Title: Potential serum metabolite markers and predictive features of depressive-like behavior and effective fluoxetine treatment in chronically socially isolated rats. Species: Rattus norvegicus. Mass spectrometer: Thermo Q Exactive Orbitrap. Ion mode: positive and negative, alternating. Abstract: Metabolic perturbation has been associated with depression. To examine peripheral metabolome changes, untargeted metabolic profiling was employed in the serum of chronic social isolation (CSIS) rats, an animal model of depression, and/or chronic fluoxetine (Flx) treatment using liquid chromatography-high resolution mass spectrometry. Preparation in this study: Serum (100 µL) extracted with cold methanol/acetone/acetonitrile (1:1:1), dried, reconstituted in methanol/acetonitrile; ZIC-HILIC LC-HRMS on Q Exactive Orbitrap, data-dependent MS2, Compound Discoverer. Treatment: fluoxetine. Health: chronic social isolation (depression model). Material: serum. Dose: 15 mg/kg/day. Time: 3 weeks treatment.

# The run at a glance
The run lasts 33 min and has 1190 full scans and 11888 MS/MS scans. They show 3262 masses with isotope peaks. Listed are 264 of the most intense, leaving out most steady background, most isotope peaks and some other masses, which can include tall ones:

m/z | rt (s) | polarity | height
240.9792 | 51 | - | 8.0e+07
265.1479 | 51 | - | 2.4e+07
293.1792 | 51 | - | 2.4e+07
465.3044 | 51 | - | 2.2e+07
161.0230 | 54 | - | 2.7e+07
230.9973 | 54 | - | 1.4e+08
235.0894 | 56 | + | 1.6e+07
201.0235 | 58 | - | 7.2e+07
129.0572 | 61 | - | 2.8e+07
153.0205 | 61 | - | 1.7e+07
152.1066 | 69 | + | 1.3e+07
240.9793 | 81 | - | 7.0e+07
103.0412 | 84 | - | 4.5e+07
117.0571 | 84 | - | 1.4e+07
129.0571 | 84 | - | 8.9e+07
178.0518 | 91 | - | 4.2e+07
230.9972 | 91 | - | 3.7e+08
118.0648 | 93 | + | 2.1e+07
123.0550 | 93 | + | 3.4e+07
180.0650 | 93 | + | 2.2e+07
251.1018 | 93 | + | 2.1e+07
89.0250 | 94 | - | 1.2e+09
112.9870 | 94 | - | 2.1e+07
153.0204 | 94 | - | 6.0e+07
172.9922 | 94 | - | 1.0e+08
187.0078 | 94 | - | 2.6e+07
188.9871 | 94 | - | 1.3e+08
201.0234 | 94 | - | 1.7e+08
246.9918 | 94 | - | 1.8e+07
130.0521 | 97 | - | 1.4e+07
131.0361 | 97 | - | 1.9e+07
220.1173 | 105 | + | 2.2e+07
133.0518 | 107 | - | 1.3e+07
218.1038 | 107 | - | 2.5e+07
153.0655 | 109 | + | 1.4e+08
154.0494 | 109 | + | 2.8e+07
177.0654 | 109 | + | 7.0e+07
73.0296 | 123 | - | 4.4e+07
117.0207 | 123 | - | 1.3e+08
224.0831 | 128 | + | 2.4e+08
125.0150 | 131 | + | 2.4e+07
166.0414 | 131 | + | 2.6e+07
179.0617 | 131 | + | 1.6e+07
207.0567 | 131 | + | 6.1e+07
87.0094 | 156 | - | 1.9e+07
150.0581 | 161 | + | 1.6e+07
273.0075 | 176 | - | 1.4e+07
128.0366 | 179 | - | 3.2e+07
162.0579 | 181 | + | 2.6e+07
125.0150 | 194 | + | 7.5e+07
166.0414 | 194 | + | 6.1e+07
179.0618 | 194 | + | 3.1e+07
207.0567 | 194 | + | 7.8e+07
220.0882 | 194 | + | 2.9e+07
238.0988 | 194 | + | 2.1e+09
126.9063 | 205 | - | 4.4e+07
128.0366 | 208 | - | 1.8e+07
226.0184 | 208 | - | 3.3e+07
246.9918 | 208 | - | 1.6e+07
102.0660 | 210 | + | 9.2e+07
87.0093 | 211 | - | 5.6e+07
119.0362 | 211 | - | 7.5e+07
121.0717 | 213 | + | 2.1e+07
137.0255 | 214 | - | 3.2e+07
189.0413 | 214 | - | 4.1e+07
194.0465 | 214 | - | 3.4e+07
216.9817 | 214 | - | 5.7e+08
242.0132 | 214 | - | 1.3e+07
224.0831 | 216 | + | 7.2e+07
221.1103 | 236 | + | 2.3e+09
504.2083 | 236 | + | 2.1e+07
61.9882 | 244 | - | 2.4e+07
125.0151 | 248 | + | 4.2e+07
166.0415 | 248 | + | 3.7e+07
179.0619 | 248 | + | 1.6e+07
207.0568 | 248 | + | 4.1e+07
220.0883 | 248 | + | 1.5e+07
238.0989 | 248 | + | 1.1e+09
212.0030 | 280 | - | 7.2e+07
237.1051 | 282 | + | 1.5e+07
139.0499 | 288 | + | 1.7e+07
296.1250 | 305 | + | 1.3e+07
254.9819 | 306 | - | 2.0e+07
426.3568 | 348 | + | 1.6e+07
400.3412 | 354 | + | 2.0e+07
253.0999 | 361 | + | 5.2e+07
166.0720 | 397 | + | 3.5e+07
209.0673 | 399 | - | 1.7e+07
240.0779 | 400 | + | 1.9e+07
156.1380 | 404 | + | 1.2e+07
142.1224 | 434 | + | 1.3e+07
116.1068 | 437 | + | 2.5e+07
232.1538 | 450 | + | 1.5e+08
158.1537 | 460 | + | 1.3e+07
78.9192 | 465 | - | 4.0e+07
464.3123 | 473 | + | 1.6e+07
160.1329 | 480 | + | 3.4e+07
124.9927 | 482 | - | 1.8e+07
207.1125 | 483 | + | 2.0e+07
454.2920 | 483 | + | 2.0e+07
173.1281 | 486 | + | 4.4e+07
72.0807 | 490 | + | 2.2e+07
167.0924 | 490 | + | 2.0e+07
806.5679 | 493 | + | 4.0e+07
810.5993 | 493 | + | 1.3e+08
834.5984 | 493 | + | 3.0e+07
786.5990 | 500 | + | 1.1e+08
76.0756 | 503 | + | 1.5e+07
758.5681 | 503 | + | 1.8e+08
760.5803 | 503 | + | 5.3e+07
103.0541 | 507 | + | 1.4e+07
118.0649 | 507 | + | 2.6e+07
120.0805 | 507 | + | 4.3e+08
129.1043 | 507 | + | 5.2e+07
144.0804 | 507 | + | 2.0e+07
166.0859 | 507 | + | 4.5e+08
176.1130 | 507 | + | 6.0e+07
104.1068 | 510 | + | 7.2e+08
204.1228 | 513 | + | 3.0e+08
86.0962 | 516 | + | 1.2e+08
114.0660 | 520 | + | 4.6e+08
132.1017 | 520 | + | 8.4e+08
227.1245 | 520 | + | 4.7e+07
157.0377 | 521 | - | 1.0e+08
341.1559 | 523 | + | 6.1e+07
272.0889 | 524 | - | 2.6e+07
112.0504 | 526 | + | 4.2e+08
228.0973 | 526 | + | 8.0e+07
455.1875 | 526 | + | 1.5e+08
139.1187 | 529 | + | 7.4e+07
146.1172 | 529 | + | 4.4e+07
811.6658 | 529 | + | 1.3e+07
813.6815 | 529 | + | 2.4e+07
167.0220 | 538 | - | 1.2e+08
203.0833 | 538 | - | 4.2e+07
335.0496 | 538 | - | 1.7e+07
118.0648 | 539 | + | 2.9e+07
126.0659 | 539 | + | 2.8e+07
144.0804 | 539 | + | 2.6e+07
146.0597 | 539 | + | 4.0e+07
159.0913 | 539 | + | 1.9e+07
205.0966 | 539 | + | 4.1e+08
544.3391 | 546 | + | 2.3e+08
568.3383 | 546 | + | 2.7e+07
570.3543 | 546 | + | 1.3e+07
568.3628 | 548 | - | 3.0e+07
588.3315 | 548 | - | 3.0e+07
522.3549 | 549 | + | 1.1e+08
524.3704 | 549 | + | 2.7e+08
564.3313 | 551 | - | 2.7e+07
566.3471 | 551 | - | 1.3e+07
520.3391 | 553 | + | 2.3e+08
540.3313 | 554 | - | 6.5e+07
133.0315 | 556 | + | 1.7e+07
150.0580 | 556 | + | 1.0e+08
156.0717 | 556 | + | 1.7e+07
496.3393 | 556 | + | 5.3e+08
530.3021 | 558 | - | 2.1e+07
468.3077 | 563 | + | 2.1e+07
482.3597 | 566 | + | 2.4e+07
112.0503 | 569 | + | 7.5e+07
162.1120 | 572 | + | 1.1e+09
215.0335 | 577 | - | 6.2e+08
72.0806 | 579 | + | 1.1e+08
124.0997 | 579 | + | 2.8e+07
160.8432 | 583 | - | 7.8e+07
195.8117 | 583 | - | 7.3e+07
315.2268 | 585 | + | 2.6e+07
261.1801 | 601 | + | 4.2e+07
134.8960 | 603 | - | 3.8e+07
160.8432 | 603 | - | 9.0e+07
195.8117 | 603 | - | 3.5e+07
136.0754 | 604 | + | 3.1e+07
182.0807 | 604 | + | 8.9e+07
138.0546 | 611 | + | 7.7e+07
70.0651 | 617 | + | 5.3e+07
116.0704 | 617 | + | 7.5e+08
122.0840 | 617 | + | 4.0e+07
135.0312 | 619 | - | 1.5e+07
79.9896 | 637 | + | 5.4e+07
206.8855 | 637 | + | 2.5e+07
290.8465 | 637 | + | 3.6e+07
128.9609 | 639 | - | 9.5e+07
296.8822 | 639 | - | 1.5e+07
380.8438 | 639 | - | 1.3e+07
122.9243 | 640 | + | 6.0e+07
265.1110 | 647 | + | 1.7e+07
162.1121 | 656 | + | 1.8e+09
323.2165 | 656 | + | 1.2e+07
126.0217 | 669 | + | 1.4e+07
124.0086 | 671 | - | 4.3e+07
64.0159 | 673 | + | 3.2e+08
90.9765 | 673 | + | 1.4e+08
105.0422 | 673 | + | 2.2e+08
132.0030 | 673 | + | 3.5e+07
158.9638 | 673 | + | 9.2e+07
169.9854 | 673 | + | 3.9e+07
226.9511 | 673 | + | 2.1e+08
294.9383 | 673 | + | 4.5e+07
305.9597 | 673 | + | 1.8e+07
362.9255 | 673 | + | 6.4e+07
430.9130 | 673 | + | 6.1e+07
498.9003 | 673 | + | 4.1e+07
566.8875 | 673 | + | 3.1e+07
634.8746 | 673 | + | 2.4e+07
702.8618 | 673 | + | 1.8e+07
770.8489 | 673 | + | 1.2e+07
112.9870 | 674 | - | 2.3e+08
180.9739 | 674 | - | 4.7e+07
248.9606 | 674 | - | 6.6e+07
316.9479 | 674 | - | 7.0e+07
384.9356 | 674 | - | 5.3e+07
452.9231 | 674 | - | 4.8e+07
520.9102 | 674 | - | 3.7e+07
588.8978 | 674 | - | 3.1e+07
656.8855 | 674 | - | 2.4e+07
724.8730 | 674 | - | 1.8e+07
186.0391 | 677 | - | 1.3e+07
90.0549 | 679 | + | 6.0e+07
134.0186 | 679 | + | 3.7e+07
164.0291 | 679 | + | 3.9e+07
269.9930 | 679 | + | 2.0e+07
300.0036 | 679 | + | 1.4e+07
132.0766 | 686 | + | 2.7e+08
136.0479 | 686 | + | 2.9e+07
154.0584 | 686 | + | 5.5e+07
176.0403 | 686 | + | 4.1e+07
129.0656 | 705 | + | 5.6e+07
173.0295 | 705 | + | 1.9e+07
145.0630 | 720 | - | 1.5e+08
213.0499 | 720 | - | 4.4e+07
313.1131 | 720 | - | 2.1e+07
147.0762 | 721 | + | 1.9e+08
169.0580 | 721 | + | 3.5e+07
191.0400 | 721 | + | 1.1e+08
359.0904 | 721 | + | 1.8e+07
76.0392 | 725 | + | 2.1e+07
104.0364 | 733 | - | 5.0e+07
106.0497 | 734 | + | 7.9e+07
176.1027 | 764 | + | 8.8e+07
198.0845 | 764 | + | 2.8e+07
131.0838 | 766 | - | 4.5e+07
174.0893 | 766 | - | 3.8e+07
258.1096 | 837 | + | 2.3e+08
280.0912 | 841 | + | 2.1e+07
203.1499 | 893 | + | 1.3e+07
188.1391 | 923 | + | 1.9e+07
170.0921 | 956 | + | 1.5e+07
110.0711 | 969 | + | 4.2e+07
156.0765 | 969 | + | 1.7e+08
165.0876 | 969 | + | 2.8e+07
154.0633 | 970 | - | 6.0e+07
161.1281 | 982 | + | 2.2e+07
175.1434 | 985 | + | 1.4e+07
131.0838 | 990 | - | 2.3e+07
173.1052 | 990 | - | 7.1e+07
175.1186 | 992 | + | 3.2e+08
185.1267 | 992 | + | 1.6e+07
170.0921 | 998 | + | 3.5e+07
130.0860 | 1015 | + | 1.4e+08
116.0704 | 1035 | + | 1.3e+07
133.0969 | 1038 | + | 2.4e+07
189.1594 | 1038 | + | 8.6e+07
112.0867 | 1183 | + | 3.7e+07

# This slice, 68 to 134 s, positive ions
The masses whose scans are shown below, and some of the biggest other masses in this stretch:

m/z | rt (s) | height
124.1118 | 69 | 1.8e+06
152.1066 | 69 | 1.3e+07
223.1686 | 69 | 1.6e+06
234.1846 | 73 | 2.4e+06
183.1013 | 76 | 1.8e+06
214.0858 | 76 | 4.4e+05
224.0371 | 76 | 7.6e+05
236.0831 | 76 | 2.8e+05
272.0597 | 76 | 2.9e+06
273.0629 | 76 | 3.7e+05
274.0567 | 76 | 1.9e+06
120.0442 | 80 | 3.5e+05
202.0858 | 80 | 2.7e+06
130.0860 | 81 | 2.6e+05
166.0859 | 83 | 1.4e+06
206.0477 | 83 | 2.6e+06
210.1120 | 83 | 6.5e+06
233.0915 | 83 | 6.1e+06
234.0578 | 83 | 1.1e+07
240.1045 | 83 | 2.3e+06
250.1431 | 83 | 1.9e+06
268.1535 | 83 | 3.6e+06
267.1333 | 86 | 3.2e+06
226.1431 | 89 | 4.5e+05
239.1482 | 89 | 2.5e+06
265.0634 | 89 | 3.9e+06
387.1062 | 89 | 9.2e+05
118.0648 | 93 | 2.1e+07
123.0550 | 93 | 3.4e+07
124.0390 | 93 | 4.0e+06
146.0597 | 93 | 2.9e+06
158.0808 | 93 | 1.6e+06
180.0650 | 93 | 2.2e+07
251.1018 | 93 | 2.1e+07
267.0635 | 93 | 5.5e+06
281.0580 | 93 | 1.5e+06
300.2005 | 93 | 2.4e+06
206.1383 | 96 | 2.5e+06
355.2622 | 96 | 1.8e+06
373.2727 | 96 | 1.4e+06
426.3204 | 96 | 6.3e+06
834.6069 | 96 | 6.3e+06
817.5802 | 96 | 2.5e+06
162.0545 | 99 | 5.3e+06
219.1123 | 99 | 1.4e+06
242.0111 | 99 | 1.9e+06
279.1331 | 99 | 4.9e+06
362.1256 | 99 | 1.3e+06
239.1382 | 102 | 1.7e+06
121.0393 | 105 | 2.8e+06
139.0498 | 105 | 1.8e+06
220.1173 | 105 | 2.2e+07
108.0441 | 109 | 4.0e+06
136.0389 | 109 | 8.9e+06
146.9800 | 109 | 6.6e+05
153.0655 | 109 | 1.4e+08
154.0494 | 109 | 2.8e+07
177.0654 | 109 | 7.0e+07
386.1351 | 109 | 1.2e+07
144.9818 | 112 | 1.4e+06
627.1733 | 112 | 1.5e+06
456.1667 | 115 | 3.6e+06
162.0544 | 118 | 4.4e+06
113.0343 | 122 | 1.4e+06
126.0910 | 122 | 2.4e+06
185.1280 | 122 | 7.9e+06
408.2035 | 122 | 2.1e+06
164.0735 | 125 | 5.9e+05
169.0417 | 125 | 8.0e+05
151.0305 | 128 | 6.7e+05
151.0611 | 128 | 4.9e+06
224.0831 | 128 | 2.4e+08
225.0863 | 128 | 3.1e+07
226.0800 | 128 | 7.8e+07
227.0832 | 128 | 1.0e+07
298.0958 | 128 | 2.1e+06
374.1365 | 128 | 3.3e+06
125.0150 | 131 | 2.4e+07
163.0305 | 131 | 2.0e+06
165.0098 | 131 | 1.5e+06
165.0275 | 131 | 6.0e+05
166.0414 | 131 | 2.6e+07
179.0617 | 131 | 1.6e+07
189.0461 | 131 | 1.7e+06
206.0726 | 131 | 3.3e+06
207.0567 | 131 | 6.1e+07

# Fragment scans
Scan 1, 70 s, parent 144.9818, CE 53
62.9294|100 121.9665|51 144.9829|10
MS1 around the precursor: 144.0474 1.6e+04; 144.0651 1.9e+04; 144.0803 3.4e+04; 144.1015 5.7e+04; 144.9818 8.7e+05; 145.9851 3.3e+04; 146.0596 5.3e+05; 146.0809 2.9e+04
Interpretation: Reads as inorganic or metal-containing ion.

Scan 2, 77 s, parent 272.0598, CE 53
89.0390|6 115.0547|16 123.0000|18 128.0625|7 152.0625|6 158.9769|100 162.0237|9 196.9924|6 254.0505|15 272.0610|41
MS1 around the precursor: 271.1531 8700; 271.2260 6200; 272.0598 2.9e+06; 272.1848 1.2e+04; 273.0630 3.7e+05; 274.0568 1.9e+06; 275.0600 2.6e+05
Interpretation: Likely formula C13H15Cl2NO ([M+H]+, ion C13H16Cl2NO+). Class: Benzene and substituted derivatives.
Structure candidates for C13H15Cl2NO [M+H]+, most likely first:
  CNC1(c2cccc(Cl)c2Cl)CCCCC1=O (in silico) 0.09
  CNC1(c2ccc(Cl)c(Cl)c2)CCCCC1=O (in silico) 0.05
  other 0.86
Annotated peaks:
  m/z 272.0610 C13H16Cl2NO+ precursor
  m/z 254.0505 C13H14Cl2N+
  m/z 196.9924 C10H7Cl2+
  m/z 158.9769 C7H5Cl2+
  m/z 123.0000 C7H4Cl+
  m/z 115.0547 C9H7+
  m/z 89.0390 C7H5+

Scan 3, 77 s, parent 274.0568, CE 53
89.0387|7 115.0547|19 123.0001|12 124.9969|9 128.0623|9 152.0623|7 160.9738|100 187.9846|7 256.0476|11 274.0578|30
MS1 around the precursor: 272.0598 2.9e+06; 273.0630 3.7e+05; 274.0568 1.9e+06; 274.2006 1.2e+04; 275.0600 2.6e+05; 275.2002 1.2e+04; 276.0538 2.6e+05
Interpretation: Ion formula probably C13H16Cl2NO+. The selected precursor is its M+2 isotope peak.

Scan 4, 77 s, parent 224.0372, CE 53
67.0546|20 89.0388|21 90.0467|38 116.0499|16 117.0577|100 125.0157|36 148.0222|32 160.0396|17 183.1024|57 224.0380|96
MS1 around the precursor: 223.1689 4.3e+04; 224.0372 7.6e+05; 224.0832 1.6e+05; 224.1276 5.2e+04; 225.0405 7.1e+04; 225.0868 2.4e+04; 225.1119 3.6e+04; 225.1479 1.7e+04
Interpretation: Ion formula probably C10H10NO3S+.
Structure candidates for C10H9NO3S [M+H]+, most likely first:
  2-methylsulfonyl-1H-indole-3-carbaldehyde, CS(=O)(=O)c1[nH]c2ccccc2c1C=O 0.33
  3-methylsulfonyl-1H-quinolin-4-one, CS(=O)(=O)c1c[nH]c2ccccc2c1=O 0.23
  other 0.44
Annotated peaks:
  m/z 224.0380 C10H10NO3S+ precursor
  m/z 160.0396 C9H6NO2+
  m/z 148.0222 C8H6NS+
  m/z 117.0577 C8H7N+•
  m/z 116.0499 C8H6N+
  m/z 90.0467 C7H6+•
  m/z 89.0388 C7H5+
  m/z 67.0546 C5H7+

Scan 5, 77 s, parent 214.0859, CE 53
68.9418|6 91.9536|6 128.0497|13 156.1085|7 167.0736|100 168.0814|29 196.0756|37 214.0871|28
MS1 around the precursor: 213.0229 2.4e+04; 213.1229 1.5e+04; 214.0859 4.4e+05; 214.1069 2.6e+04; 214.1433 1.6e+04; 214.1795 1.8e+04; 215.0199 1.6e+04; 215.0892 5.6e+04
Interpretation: Likely formula C13H11NO2 ([M+H]+, ion C13H12NO2+).
Structure candidates for C13H11NO2 [M+H]+, most likely first:
  1-quinolin-2-ylcyclopropane-1-carboxylic acid, O=C(O)C1(c2ccc3ccccc3n2)CC1 0.10
  N-phenylanthranilic acid, O=C(O)c1ccccc1Nc1ccccc1 0.08
  other 0.82
Annotated peaks:
  m/z 214.0871 C13H12NO2+ precursor
  m/z 196.0756 C13H10NO+
  m/z 168.0814 C12H10N+
  m/z 167.0736 C12H9N+•
  m/z 128.0497 C9H6N+

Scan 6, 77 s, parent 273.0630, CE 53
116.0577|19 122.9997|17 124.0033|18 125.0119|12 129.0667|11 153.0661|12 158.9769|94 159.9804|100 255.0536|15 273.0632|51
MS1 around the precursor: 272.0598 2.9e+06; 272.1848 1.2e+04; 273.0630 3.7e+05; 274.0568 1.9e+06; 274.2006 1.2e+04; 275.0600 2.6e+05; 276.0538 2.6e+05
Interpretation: Ion formula probably C13H16Cl2NO+. The selected precursor is its M+1 isotope peak.

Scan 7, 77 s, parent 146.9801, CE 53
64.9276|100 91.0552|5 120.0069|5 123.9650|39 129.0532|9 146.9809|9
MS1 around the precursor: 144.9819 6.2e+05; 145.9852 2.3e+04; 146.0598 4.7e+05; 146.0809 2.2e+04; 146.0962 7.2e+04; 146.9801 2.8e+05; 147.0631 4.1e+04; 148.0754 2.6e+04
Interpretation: Reads as inorganic or metal-containing ion.

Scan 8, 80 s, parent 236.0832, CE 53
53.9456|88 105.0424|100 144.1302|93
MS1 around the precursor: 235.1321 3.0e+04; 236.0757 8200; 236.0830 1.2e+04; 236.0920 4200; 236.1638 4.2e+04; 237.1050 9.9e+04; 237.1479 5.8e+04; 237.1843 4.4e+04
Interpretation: The ion is C13H15ClNO+. A better scan would help confirm this. Some main peaks are unassigned, so the spectrum may be mixed. The spectrum may be mixed.

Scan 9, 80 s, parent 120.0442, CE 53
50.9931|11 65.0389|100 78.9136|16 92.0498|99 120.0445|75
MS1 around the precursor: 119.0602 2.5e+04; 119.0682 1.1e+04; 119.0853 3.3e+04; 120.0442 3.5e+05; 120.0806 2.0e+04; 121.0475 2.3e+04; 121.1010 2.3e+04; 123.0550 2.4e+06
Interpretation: Likely formula C7H5NO ([M+H]+, ion C7H6NO+).
Structure candidates for C7H5NO [M+H]+, most likely first:
  2-Hydroxybenzonitrile, N#Cc1ccccc1O 0.47
  Benzoxazole, c1ccc2ocnc2c1 0.09
  Anthranil, c1ccc2nocc2c1 0.04
  other 0.40
Annotated peaks:
  m/z 120.0445 C7H6NO+ precursor
  m/z 92.0498 C6H6N+
  m/z 65.0389 C5H5+

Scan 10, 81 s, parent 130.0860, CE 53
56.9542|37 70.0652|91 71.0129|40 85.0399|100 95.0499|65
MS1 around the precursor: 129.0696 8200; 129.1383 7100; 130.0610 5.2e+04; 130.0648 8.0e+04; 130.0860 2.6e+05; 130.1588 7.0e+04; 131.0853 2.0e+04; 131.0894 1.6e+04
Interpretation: The ion is C6H12NO2+.
Structure candidates for C6H11NO2 [M+H]+, most likely first:
  O=C(O)CC1CCCN1 0.07
  2-(1,3-dioxol-2-yl)-N-methylethanamine, CNCCC1OC=CO1 0.06
  3-(1,3-dioxol-2-yl)propan-1-amine, NCCCC1OC=CO1 0.05
  Methyl D-prolinate, COC(=O)C1CCCN1 0.05
  other 0.77
Annotated peaks:
  m/z 95.0499 C6H7O+
  m/z 71.0129 C3H3O2+
  m/z 70.0652 C4H8N+

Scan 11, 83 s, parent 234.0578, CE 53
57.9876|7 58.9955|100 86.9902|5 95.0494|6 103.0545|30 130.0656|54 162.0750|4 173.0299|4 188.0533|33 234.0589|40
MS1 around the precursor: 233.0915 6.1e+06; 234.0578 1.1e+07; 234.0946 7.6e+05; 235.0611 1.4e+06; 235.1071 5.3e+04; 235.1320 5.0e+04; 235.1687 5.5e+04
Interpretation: The ion is C12H12NO2S+.
Annotated peaks:
  m/z 234.0589 C12H12NO2S+ precursor
  m/z 188.0533 C11H10NS+
  m/z 130.0656 C9H8N+
  m/z 103.0545 C8H7+
  m/z 95.0494 C6H7O+
  m/z 86.9902 C3H3OS+
  m/z 58.9955 C2H3S+

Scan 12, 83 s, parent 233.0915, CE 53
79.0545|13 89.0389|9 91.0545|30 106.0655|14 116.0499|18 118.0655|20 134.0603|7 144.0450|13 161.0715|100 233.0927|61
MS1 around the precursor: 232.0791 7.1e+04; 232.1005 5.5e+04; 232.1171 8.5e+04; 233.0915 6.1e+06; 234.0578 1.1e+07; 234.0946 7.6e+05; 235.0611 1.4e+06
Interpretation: Likely formula C12H12N2O3 ([M+H]+, ion C12H13N2O3+). Class: Diazanaphthalenes.
Structure candidates for C12H12N2O3 [M+H]+, most likely first:
  3-(8-methyl-4-oxoquinazolin-3-yl)propanoic acid, Cc1cccc2c(=O)n(CCC(=O)O)cnc12 0.44
  3-(6-methyl-4-oxoquinazolin-3-yl)propanoic acid, Cc1ccc2ncn(CCC(=O)O)c(=O)c2c1 0.06
  3-(5-methyl-4-oxoquinazolin-3-yl)propanoic acid, Cc1cccc2ncn(CCC(=O)O)c(=O)c12 0.04
  other 0.46
Annotated peaks:
  m/z 233.0927 C12H13N2O3+ precursor
  m/z 161.0715 C9H9N2O+
  m/z 144.0450 C9H6NO+
  m/z 134.0603 C8H8NO+
  m/z 118.0655 C8H8N+
  m/z 116.0499 C8H6N+
  m/z 106.0655 C7H8N+
  m/z 91.0545 C7H7+
  m/z 89.0389 C7H5+
  m/z 79.0545 C6H7+

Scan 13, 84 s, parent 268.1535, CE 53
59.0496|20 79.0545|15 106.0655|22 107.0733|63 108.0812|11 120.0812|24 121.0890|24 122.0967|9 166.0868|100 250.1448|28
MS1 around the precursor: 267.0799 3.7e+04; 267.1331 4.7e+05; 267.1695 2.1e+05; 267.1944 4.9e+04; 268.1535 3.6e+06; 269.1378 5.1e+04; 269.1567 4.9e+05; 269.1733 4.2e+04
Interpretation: Ion formula probably C14H22NO4+. This ion alone may not settle the call.
Annotated peaks:
  m/z 250.1448 C14H20NO3+
  m/z 166.0868 C9H12NO2+
  m/z 122.0967 C8H12N+
  m/z 121.0890 C8H11N+•
  m/z 120.0812 C8H10N+
  m/z 108.0812 C7H10N+
  m/z 107.0733 C7H9N+•
  m/z 106.0655 C7H8N+
  m/z 79.0545 C6H7+
  m/z 59.0496 C3H7O+

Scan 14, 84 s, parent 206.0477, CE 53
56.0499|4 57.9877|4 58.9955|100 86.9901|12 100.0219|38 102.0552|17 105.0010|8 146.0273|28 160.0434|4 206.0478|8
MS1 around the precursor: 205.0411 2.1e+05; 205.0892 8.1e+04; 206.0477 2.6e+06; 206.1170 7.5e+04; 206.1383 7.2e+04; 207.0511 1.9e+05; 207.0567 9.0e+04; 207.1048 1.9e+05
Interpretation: Likely formula C7H11NO4S ([M+H]+, ion C7H12NO4S+). Class: Carboxylic acids and derivatives.
Structure candidates for C7H11NO4S [M+H]+, most likely first:
  COC(=O)C1(C)NC(C(=O)O)CS1 (in silico) 0.13
  COC(=O)C1CSC(CC(=O)O)N1 0.05
  other 0.82
Annotated peaks:
  m/z 206.0478 C7H12NO4S+ precursor
  m/z 160.0434 C6H10NO2S+
  m/z 146.0273 C5H8NO2S+
  m/z 105.0010 C3H5O2S+
  m/z 102.0552 C4H8NO2+
  m/z 100.0219 C4H6NS+
  m/z 86.9901 C3H3OS+
  m/z 58.9955 C2H3S+

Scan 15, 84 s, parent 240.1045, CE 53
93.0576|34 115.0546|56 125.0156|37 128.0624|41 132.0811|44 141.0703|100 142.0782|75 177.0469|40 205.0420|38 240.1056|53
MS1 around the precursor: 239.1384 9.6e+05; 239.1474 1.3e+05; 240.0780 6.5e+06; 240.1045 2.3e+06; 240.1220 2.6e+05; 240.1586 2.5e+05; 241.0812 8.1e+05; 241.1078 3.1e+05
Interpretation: Formula candidates: C12H18NO2S+, score 0.20. The spectrum may be mixed.

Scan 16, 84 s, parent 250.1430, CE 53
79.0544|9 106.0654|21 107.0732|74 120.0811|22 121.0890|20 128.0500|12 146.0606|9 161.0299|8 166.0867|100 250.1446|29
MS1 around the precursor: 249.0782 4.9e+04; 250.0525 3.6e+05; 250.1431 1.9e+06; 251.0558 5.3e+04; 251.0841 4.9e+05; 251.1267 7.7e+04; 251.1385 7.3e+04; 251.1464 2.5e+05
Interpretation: Formula only (level 4): ion C14H20NO3+; adduct uncertain.
Annotated peaks:
  m/z 250.1446 C14H20NO3+ precursor
  m/z 166.0867 C9H12NO2+
  m/z 146.0606 C9H8NO+
  m/z 128.0500 C9H6N+
  m/z 121.0890 C8H11N+•
  m/z 120.0811 C8H10N+
  m/z 107.0732 C7H9N+•
  m/z 106.0654 C7H8N+
  m/z 79.0544 C6H7+

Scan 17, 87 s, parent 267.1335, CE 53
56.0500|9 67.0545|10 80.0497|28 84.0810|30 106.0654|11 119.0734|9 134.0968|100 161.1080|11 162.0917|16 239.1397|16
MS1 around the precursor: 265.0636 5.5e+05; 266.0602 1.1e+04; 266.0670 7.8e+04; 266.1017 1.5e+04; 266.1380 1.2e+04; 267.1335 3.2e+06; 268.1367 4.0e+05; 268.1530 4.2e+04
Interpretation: Likely formula C13H18N2O4 ([M+H]+, ion C13H19N2O4+). Class: Carboxylic acids and derivatives.
Structure candidates for C13H18N2O4 [M+H]+, most likely first:
  CC(=O)NC(CCCCn1cccc1C=O)C(=O)O (in silico) 0.22
  other 0.78
Annotated peaks:
  m/z 239.1397 C12H19N2O3+
  m/z 162.0917 C10H12NO+
  m/z 161.1080 C10H13N2+
  m/z 134.0968 C9H12N+
  m/z 106.0654 C7H8N+
  m/z 84.0810 C5H10N+
  m/z 80.0497 C5H6N+
  m/z 67.0545 C5H7+
  m/z 56.0500 C3H6N+

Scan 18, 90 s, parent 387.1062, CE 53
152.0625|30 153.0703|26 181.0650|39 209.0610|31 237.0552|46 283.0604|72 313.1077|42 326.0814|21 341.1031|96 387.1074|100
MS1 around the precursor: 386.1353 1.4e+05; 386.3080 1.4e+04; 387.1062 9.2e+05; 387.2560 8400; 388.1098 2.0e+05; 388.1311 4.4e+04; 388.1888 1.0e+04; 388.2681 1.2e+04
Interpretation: Likely formula C20H18O8 ([M+H]+, ion C20H19O8+).
Annotated peaks:
  m/z 387.1074 C20H19O8+ precursor
  m/z 341.1031 C19H17O6+
  m/z 313.1077 C18H17O5+
  m/z 283.0604 C16H11O5+
  m/z 237.0552 C15H9O3+
  m/z 209.0610 C14H9O2+
  m/z 181.0650 C13H9O+
  m/z 153.0703 C12H9+
  m/z 152.0625 C12H8+•

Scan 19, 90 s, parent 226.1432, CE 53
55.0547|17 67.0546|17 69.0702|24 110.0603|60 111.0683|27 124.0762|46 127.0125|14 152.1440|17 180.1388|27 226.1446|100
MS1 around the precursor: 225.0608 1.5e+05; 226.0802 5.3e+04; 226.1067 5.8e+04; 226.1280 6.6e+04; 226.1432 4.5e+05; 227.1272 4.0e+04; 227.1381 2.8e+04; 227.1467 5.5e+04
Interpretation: Likely formula C12H19NO3 ([M+H]+, ion C12H20NO3+). Class: Carboxylic acids and derivatives.
Structure candidates for C12H19NO3 [M+H]+, most likely first:
  C=CC12CCC(=O)N1C(C(C)(C)C)OC2O 0.10
  other 0.90
Annotated peaks:
  m/z 226.1446 C12H20NO3+ precursor
  m/z 180.1388 C11H18NO+
  m/z 152.1440 C10H18N+
  m/z 124.0762 C7H10NO+
  m/z 110.0603 C6H8NO+
  m/z 69.0702 C5H9+
  m/z 67.0546 C5H7+
  m/z 55.0547 C4H7+

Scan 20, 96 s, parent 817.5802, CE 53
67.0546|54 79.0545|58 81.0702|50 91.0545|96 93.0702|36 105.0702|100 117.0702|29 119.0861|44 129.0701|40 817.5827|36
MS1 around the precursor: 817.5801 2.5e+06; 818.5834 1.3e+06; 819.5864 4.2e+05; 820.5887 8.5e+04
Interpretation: The ion is C48H81O10+.
Structure candidates for C24H40O5 [2M+H]+, most likely first:
  cholic acid, CC(CCC(=O)O)C1CCC2C3C(O)CC4CC(O)CCC4(C)C3CC(O)C12C 0.17
  1,3,12-Trihydroxycholan-24-oic acid, CC(CCC(=O)O)C1CCC2C3CCC4CC(O)CC(O)C4(C)C3CC(O)C12C 0.11
  6a,12a-Dihydroxylithocholic acid, CC(CCC(=O)O)C1CCC2C3CC(O)C4CC(O)CCC4(C)C3CC(O)C12C 0.08
  Cygnocholic acid, CC(CCC(=O)O)C1CC(O)C2C3C(O)CC4CC(O)CCC4(C)C3CCC12C 0.07
  1beta,3alpha,7alpha-Trihydroxy-5beta-cholan-24-oic Acid, CC(CCC(=O)O)C1CCC2C3C(O)CC4CC(O)CC(O)C4(C)C3CCC12C 0.07
  other 0.50
Annotated peaks:
  m/z 817.5827 C48H81O10+ precursor
  m/z 129.0701 C10H9+
  m/z 119.0861 C9H11+
  m/z 117.0702 C9H9+
  m/z 105.0702 C8H9+
  m/z 93.0702 C7H9+
  m/z 91.0545 C7H7+
  m/z 81.0702 C6H9+
  m/z 79.0545 C6H7+
  m/z 67.0546 C5H7+

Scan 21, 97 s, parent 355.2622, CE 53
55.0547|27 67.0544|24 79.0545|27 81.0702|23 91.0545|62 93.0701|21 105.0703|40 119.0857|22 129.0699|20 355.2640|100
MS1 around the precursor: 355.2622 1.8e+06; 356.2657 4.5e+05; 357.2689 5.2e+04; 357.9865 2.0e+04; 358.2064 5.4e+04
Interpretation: The ion is C24H35O2+. Class: Steroids and steroid derivatives.
Annotated peaks:
  m/z 355.2640 C24H35O2+ precursor
  m/z 129.0699 C10H9+
  m/z 119.0857 C9H11+
  m/z 105.0703 C8H9+
  m/z 93.0701 C7H9+
  m/z 91.0545 C7H7+
  m/z 81.0702 C6H9+
  m/z 79.0545 C6H7+
  m/z 67.0544 C5H7+
  m/z 55.0547 C4H7+

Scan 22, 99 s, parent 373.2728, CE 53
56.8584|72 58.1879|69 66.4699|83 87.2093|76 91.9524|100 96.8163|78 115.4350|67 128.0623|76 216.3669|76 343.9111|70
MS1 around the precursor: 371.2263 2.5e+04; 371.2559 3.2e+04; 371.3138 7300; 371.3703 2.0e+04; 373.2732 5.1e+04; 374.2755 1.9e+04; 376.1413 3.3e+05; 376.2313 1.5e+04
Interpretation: Ion formula probably C24H37O3+. Some main peaks are unassigned, so the spectrum may be mixed.

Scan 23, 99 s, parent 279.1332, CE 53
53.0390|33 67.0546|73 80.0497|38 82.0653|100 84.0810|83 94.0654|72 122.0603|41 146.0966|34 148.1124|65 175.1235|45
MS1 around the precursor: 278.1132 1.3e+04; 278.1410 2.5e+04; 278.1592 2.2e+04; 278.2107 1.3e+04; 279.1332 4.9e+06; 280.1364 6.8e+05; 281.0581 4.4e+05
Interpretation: The ion is C14H19N2O4+. This ion alone may not settle the call.
Annotated peaks:
  m/z 175.1235 C11H15N2+
  m/z 148.1124 C10H14N+
  m/z 146.0966 C10H12N+
  m/z 122.0603 C7H8NO+
  m/z 94.0654 C6H8N+
  m/z 84.0810 C5H10N+
  m/z 82.0653 C5H8N+
  m/z 80.0497 C5H6N+
  m/z 67.0546 C5H7+
  m/z 53.0390 C4H5+

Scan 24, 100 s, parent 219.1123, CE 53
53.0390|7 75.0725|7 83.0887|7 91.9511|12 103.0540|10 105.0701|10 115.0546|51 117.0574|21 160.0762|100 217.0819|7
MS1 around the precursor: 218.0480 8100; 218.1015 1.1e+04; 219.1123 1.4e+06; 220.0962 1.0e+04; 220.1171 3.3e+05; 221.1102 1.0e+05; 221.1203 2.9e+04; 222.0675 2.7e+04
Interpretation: The ion is C12H15N2O2+. Class: Indoles and derivatives.
Annotated peaks:
  m/z 160.0762 C10H10NO+
  m/z 117.0574 C8H7N+•
  m/z 115.0546 C9H7+
  m/z 105.0701 C8H9+
  m/z 103.0540 C8H7+
  m/z 53.0390 C4H5+

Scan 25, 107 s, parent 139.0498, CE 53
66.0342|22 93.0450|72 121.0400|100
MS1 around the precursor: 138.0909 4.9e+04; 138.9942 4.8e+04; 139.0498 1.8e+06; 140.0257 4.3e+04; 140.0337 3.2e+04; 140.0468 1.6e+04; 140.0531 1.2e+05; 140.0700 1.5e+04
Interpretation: Likely formula C6H6N2O2 ([M+H]+, ion C6H7N2O2+).
Structure candidates for C6H6N2O2 [M+H]+, most likely first:
  Urocanic acid, O=C(O)C=Cc1cnc[nH]1 0.35
  2-aminonicotinic acid, Nc1ncccc1C(=O)O 0.09
  other 0.56
Annotated peaks:
  m/z 121.0400 C6H5N2O+
  m/z 93.0450 C5H5N2+
  m/z 66.0342 C4H4N+

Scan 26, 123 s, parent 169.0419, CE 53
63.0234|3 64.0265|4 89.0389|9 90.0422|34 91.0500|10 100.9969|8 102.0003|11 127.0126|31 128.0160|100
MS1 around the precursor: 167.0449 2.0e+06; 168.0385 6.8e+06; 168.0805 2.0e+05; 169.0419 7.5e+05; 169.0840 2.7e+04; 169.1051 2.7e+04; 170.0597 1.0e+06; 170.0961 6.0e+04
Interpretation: Ion formula probably C9H10ClO+. This ion alone may not settle the call. Some main peaks are unassigned, so the spectrum may be mixed.

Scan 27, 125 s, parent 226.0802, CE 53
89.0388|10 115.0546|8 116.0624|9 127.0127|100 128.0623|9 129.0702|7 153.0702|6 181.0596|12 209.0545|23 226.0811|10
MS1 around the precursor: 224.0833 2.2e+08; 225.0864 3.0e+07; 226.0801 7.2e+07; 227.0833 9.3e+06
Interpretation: The ion is C12H15ClNO+. The selected precursor is its M+2 isotope peak.

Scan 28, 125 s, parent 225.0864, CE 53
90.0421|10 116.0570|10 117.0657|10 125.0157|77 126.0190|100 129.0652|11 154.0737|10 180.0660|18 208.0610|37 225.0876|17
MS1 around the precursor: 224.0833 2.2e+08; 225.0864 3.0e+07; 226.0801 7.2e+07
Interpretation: The ion is C12H15ClNO+. The selected precursor is its M+1 isotope peak.

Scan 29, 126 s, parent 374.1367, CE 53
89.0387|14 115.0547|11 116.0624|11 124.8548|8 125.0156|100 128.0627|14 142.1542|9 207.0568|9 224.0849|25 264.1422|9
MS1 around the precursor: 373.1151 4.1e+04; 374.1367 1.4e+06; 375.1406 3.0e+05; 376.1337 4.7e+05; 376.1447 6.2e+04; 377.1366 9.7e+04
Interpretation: Formula candidates: C17H25ClNO6+, score 0.10.

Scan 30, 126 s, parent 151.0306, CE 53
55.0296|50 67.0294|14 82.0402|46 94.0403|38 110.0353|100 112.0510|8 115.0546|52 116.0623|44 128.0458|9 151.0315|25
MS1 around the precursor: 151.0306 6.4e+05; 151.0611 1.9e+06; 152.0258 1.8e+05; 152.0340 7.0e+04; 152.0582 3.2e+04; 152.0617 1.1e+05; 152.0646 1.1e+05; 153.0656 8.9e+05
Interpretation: Ion formula probably C9H8Cl+. A better scan would help confirm this. The spectrum may be mixed.

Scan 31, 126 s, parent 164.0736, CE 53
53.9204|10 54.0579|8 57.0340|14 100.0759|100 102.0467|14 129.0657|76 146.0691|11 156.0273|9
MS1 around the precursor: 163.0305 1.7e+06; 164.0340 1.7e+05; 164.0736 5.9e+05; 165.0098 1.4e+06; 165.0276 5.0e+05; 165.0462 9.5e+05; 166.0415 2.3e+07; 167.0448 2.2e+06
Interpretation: The ion is C6H14NO2S+. A better scan would help confirm this.
Annotated peaks:
  m/z 100.0759 C5H10NO+
  m/z 57.0340 C3H5O+

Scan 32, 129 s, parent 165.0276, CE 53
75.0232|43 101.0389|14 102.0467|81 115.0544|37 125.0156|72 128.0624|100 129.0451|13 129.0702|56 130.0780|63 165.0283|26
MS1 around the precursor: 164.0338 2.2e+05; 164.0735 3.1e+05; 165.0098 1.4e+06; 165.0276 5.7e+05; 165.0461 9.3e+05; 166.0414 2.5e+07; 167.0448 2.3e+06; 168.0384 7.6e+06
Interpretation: Likely formula C10H7Cl ([M+H]+, ion C10H8Cl+). The selected precursor is its M+2 isotope peak. The spectrum may be mixed.

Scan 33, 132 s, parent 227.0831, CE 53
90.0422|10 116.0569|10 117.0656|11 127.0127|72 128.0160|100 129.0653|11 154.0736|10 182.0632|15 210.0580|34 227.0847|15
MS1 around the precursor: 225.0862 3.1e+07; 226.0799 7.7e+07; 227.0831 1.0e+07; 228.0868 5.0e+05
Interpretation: Probably not a sample metabolite as such: iron adduct ion, FeC9H19N2O+. A better scan would help confirm this.

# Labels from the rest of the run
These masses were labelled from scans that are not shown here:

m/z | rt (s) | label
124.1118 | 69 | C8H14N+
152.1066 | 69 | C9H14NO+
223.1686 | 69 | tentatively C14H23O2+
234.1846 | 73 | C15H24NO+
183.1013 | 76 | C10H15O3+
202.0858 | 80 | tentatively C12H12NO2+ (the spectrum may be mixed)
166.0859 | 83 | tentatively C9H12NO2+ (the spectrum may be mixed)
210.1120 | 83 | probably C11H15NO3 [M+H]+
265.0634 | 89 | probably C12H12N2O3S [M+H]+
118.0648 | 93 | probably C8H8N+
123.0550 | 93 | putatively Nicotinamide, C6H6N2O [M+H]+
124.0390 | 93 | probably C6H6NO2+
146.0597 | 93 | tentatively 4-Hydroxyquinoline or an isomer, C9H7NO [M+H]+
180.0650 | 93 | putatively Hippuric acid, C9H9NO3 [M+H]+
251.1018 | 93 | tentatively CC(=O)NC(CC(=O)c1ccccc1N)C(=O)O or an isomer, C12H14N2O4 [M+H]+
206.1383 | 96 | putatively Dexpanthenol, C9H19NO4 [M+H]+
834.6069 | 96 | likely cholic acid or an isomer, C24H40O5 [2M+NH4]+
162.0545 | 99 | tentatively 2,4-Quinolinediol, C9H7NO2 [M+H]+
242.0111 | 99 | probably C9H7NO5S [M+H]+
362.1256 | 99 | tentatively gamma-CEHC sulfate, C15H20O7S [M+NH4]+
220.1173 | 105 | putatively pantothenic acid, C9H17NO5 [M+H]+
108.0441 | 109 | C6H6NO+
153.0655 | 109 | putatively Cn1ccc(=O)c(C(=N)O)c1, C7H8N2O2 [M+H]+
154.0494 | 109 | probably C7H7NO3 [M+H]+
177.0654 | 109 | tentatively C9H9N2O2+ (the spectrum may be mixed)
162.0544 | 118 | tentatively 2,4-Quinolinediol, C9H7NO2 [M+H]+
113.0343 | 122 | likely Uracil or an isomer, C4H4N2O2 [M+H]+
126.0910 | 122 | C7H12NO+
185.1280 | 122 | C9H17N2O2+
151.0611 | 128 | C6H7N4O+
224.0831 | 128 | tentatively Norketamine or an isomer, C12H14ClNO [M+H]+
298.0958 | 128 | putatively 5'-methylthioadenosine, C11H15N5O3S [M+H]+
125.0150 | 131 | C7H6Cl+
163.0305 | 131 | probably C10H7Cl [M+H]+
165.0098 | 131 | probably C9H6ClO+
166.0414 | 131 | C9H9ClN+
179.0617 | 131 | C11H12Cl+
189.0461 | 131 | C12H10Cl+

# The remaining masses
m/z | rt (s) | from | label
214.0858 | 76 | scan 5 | probably C13H11NO2 [M+H]+
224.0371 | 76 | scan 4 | tentatively C10H10NO3S+
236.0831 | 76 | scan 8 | probably C13H15ClNO+ (the spectrum may be mixed)
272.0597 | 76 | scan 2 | probably C13H15Cl2NO [M+H]+
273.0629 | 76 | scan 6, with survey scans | probably an isotope peak of 272.0597
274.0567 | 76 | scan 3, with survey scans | probably an isotope peak of 272.0597
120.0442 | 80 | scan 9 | probably C7H5NO [M+H]+
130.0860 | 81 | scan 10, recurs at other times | C6H12NO2+ (perhaps background, or a peak's tail)
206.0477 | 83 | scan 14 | probably C7H11NO4S [M+H]+
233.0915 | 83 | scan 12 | probably C12H12N2O3 [M+H]+
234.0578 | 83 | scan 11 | C12H12NO2S+
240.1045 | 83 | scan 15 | unlabelled
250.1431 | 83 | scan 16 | C14H20NO3+
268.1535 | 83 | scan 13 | tentatively C14H22NO4+
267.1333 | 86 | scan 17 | probably C13H18N2O4 [M+H]+
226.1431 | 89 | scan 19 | probably C12H19NO3 [M+H]+
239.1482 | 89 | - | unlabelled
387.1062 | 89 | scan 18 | probably C20H18O8 [M+H]+
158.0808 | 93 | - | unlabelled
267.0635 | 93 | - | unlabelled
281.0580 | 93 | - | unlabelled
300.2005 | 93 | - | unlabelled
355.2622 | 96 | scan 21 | C24H35O2+
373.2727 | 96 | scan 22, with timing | probably [M+H-2H2O]+ of the molecule that gives 834.6069 (likely cholic acid or an isomer)
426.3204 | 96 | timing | probably [M+NH4]+ of the molecule that gives 834.6069 (likely cholic acid or an isomer)
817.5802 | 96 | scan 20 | C48H81O10+
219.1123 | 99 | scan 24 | C12H15N2O2+
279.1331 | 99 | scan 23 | probably C14H19N2O4+
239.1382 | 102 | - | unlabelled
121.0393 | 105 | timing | probably [M+H-H2O]+ of the molecule that gives 139.0498 (C6H6N2O2)
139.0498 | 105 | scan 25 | probably C6H6N2O2 [M+H]+
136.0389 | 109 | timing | probably [M+H-H2O]+ of the molecule that gives 154.0494 (C7H7NO3)
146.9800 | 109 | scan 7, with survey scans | probably an isotope peak of 144.9818
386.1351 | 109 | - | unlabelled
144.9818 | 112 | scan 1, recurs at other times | probably an inorganic or metal-containing ion (perhaps background, or a peak's tail)
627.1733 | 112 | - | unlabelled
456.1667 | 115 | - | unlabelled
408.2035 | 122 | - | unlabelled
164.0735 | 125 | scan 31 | probably C6H14NO2S+
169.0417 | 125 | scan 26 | tentatively C9H10ClO+ (the spectrum may be mixed)
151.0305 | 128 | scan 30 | tentatively C9H8Cl+ (the spectrum may be mixed)
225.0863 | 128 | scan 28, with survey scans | probably an isotope peak of 224.0831
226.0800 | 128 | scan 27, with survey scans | probably an isotope peak of 224.0831
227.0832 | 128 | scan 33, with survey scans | probably an isotope peak of 224.0831
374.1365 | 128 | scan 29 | unlabelled
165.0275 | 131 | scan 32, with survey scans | probably an isotope peak of 163.0305
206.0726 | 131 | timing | probably [M+H-H2O]+ of the molecule that gives 224.0831 (tentatively Norketamine or an isomer)
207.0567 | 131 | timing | probably [M+H-NH3]+ of the molecule that gives 224.0831 (tentatively Norketamine or an isomer)

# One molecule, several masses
- At 96 s, 3 masses probably come from one molecule, likely cholic acid or an isomer (C24H40O5): 834.6069 [2M+NH4]+, 426.3204 [M+NH4]+ and 373.2727 [M+H-2H2O]+.
- At 105 s, 2 masses probably come from one molecule, C6H6N2O2: 139.0498 [M+H]+ and 121.0393 [M+H-H2O]+.
- At 109 s, 2 masses probably come from one molecule, C7H7NO3: 154.0494 [M+H]+ and 136.0389 [M+H-H2O]+.
- At 128 s, 3 masses probably come from one molecule, tentatively Norketamine or an isomer (C12H14ClNO): 224.0831 [M+H]+, 206.0726 [M+H-H2O]+ and 207.0567 [M+H-NH3]+.